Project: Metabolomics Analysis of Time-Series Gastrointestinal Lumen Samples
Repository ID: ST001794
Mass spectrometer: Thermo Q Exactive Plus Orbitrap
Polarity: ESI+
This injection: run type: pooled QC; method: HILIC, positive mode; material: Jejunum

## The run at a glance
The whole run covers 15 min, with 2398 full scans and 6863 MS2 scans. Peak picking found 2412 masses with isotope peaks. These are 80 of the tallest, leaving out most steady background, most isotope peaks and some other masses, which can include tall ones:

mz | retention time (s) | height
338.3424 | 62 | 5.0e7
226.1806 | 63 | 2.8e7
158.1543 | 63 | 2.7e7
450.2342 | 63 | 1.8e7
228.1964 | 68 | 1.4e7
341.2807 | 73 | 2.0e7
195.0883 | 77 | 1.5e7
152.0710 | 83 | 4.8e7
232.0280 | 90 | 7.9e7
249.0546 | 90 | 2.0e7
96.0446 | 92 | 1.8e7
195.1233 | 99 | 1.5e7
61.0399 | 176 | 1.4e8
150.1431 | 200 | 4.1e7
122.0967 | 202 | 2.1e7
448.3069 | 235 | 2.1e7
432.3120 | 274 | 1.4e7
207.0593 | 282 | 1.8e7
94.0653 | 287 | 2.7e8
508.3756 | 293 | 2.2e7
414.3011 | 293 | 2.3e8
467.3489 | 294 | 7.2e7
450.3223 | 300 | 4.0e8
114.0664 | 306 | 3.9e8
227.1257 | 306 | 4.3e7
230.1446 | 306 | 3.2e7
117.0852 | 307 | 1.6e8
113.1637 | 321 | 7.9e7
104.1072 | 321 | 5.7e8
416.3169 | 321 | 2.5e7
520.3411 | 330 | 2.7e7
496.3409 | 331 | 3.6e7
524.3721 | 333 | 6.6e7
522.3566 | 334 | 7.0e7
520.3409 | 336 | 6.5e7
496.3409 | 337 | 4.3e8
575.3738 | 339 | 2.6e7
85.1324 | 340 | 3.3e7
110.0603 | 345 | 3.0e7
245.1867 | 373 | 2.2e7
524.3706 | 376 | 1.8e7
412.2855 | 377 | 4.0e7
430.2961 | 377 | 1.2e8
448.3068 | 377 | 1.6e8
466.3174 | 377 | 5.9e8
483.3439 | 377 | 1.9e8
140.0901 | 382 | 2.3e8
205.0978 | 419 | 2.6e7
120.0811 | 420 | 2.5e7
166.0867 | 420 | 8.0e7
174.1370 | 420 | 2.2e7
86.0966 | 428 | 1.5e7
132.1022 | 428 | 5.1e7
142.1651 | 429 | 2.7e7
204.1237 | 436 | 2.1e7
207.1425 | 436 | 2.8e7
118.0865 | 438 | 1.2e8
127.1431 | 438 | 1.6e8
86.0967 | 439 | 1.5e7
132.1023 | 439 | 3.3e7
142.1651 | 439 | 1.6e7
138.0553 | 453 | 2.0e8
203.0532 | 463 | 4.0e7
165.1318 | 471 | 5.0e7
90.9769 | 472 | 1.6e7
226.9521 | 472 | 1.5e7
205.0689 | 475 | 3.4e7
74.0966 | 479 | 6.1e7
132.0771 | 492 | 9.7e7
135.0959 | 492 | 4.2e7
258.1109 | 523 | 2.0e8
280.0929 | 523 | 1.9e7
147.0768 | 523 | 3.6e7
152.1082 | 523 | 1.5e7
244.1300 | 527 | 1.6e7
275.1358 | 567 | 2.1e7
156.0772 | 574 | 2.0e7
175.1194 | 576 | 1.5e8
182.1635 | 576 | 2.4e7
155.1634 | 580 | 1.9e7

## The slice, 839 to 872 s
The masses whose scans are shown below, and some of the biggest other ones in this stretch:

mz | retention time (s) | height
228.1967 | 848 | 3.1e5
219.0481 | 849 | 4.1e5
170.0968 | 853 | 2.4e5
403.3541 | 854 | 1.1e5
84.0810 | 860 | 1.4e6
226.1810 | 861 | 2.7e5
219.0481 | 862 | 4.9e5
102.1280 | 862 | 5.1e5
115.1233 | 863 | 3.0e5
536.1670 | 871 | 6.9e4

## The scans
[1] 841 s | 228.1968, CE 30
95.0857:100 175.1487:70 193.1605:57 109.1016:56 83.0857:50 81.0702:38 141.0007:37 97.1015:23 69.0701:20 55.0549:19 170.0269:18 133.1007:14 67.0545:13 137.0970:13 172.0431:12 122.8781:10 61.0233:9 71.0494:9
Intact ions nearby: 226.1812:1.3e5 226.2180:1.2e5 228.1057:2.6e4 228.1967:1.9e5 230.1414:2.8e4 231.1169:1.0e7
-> Composition C13H26NO2+; not identified further. (p = 1.00).
Fragment ions: 55.0549 C4H7+ | 67.0545 C5H7+ | 69.0701 C5H9+ | 71.0494 C4H7O+ | 81.0702 C6H9+ | 83.0857 C6H11+ | 95.0857 C7H11+ | 97.1015 C7H13+ | 109.1016 C8H13+ | 133.1007 C10H13+ | 175.1487 C13H19+

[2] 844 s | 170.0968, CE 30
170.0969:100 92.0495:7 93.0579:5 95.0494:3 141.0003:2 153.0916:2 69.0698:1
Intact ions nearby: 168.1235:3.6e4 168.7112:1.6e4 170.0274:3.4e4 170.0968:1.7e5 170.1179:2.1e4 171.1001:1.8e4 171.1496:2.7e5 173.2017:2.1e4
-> Composition C12H12N+; not identified further. (p = 0.98). Class: Benzene and substituted derivatives.
Fragment ions: 92.0495 C6H6N+ | 93.0579 C6H7N+• | 170.0969 C12H12N+ (precursor)

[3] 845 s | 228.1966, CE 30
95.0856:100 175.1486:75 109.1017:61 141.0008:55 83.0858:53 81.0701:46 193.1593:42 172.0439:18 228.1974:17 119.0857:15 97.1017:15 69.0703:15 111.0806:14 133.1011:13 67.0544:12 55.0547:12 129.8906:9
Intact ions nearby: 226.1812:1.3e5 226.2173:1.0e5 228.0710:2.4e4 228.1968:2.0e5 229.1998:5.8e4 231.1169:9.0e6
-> Composition C13H26NO2+; not identified further. (p = 1.00).
Fragment ions: 55.0547 C4H7+ | 67.0544 C5H7+ | 69.0703 C5H9+ | 81.0701 C6H9+ | 83.0858 C6H11+ | 95.0856 C7H11+ | 97.1017 C7H13+ | 109.1017 C8H13+ | 111.0806 C7H11O+ | 119.0857 C9H11+ | 133.1011 C10H13+ | 175.1486 C13H19+ | 193.1593 C13H21O+ | 228.1974 C13H26NO2+ (precursor)

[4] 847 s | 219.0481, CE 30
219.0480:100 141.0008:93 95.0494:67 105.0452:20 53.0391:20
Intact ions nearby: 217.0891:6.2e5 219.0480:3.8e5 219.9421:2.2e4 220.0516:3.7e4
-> Likely formula C12H10O2S ([M+H]+, ion C12H11O2S+). (p = 1.00).
Fragment ions: 53.0391 C4H5+ | 95.0494 C6H7O+ | 141.0008 C6H5O2S+ | 219.0480 C12H11O2S+ (precursor)
Chance of each structure for C12H10O2S [M+H]+: Diphenylsulfone, O=S(=O)(c1ccccc1)c1ccccc1 (0.47) | not listed (0.53)

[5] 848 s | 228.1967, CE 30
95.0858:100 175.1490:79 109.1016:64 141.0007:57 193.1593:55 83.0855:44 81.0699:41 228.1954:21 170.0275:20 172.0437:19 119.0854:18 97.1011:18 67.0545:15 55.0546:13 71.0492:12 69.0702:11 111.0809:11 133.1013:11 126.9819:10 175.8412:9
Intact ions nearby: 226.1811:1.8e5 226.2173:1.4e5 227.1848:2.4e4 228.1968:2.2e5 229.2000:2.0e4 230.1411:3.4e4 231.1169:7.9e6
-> Composition C13H26NO2+; not identified further. (p = 1.00).
Fragment ions: 55.0546 C4H7+ | 67.0545 C5H7+ | 69.0702 C5H9+ | 71.0492 C4H7O+ | 81.0699 C6H9+ | 83.0855 C6H11+ | 95.0858 C7H11+ | 97.1011 C7H13+ | 109.1016 C8H13+ | 111.0809 C7H11O+ | 119.0854 C9H11+ | 133.1013 C10H13+ | 175.1490 C13H19+ | 193.1593 C13H21O+ | 228.1954 C13H26NO2+ (precursor)

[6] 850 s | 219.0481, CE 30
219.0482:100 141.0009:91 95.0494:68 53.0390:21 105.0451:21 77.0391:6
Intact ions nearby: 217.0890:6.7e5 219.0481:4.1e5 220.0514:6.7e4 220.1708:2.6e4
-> Likely formula C12H10O2S ([M+H]+, ion C12H11O2S+). (p = 1.00). Class: Benzene and substituted derivatives.
Fragment ions: 53.0390 C4H5+ | 77.0391 C6H5+ | 95.0494 C6H7O+ | 141.0009 C6H5O2S+ | 219.0482 C12H11O2S+ (precursor)
Chance of each structure for C12H10O2S [M+H]+: Diphenylsulfone, O=S(=O)(c1ccccc1)c1ccccc1 (0.47) | not listed (0.53)

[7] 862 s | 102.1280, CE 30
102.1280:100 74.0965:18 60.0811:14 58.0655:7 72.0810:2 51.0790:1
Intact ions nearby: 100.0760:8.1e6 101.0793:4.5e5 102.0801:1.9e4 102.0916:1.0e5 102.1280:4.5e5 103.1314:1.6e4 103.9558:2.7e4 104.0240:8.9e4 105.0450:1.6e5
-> Composition C6H16N+; not identified further. (p = 1.00).
Fragment ions: 58.0655 C3H8N+ | 60.0811 C3H10N+ | 72.0810 C4H10N+ | 74.0965 C4H12N+ | 102.1280 C6H16N+ (precursor)

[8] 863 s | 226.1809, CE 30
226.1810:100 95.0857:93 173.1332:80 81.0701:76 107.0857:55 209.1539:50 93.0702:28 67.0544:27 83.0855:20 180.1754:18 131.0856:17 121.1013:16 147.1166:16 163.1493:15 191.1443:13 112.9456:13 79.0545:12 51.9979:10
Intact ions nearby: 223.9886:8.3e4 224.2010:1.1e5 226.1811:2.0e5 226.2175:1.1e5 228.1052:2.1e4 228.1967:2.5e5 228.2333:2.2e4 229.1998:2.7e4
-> Composition C13H24NO2+; not identified further. (p = 0.98).
Fragment ions: 67.0544 C5H7+ | 79.0545 C6H7+ | 81.0701 C6H9+ | 83.0855 C6H11+ | 93.0702 C7H9+ | 95.0857 C7H11+ | 107.0857 C8H11+ | 121.1013 C9H13+ | 131.0856 C10H11+ | 147.1166 C11H15+ | 163.1493 C12H19+ | 173.1332 C13H17+ | 180.1754 C12H22N+ | 191.1443 C13H19O+ | 209.1539 C13H21O2+ | 226.1810 C13H24NO2+ (precursor)

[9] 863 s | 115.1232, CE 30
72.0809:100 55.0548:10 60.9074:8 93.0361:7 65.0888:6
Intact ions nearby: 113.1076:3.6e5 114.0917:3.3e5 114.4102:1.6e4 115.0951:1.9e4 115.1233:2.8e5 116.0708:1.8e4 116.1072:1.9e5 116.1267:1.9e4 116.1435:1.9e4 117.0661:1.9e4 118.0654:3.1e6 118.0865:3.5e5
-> Composition C6H15N2+; not identified further. (p = 1.00).
Fragment ions: 55.0548 C4H7+ | 72.0809 C4H10N+

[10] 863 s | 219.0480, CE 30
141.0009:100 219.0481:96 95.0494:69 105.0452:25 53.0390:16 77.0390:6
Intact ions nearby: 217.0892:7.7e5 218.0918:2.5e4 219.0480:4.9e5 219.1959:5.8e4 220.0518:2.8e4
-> Likely formula C12H10O2S ([M+H]+, ion C12H11O2S+). (p = 1.00). Class: Benzene and substituted derivatives.
Fragment ions: 53.0390 C4H5+ | 77.0390 C6H5+ | 95.0494 C6H7O+ | 141.0009 C6H5O2S+ | 219.0481 C12H11O2S+ (precursor)
Chance of each structure for C12H10O2S [M+H]+: Diphenylsulfone, O=S(=O)(c1ccccc1)c1ccccc1 (0.47) | not listed (0.53)

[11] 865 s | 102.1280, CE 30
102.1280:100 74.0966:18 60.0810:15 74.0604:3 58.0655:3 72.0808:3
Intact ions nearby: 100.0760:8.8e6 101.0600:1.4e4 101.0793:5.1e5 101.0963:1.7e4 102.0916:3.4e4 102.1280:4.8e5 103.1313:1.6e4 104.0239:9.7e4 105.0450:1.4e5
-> Composition C6H16N+; not identified further. (p = 1.00). Class: Organonitrogen compounds.
Fragment ions: 58.0655 C3H8N+ | 60.0810 C3H10N+ | 72.0808 C4H10N+ | 74.0966 C4H12N+ | 102.1280 C6H16N+ (precursor)

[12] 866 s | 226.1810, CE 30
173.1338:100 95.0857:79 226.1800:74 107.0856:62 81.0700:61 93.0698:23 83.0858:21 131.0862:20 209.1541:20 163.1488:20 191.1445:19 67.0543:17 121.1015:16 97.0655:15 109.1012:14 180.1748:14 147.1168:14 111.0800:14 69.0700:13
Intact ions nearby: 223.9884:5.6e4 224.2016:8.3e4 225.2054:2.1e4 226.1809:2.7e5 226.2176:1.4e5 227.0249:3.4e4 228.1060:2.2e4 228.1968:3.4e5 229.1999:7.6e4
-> Composition C13H24NO2+; not identified further. (p = 0.98).
Fragment ions: 67.0543 C5H7+ | 69.0700 C5H9+ | 81.0700 C6H9+ | 83.0858 C6H11+ | 93.0698 C7H9+ | 95.0857 C7H11+ | 97.0655 C6H9O+ | 107.0856 C8H11+ | 109.1012 C8H13+ | 111.0800 C7H11O+ | 121.1015 C9H13+ | 131.0862 C10H11+ | 147.1168 C11H15+ | 163.1488 C12H19+ | 173.1338 C13H17+ | 180.1748 C12H22N+ | 191.1445 C13H19O+ | 209.1541 C13H21O2+ | 226.1800 C13H24NO2+ (precursor)

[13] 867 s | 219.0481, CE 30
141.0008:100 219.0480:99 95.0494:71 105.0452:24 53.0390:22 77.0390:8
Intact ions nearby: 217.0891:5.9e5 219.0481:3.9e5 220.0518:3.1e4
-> Likely formula C12H10O2S ([M+H]+, ion C12H11O2S+). (p = 1.00).
Fragment ions: 53.0390 C4H5+ | 77.0390 C6H5+ | 95.0494 C6H7O+ | 141.0008 C6H5O2S+ | 219.0480 C12H11O2S+ (precursor)
Chance of each structure for C12H10O2S [M+H]+: Diphenylsulfone, O=S(=O)(c1ccccc1)c1ccccc1 (0.47) | not listed (0.53)

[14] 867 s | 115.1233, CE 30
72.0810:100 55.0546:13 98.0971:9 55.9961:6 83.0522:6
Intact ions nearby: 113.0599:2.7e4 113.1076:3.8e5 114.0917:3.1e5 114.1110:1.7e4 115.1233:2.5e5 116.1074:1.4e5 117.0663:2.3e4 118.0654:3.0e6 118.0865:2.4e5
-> Likely formula C6H14N2 ([M+H]+, ion C6H15N2+). (p = 0.73).
Fragment ions: 55.0546 C4H7+ | 72.0810 C4H10N+ | 98.0971 C6H12N+

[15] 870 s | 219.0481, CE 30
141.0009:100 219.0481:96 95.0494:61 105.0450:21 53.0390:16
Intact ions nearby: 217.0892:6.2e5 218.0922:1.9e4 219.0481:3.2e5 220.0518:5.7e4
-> Composition C12H11O2S+; not identified further. (p = 1.00).
Fragment ions: 53.0390 C4H5+ | 95.0494 C6H7O+ | 141.0009 C6H5O2S+ | 219.0481 C12H11O2S+ (precursor)

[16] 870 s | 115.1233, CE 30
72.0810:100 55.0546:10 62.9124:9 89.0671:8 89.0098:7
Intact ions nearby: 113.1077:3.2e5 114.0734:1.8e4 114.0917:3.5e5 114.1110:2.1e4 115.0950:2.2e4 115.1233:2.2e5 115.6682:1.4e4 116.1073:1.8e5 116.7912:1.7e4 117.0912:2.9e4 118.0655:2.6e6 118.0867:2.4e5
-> Composition C6H15N2+; not identified further. (p = 1.00).
Fragment ions: 55.0546 C4H7+ | 72.0810 C4H10N+
Chance of each structure for C6H14N2 [M+H]+: 1-ethylpiperazine, CCN1CCNCC1 (0.07) | 1,2-diethyl-3-methyldiaziridine, CCN1C(C)N1CC (0.03) | not listed (0.90)

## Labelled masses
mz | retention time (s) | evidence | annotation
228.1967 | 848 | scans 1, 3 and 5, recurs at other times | C13H26NO2+ (perhaps background, or a peak's tail)
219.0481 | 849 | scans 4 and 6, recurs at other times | probably C12H10O2S [M+H]+ (perhaps background, or a peak's tail)
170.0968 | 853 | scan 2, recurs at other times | C12H12N+ (perhaps background, or a peak's tail)
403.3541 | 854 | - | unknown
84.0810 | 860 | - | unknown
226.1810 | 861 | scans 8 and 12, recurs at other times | C13H24NO2+ (perhaps background, or a peak's tail)
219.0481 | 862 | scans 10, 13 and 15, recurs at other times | probably C12H10O2S [M+H]+ (perhaps background, or a peak's tail)
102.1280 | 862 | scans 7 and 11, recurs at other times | C6H16N+ (perhaps background, or a peak's tail)
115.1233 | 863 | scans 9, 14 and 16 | probably C6H14N2 [M+H]+
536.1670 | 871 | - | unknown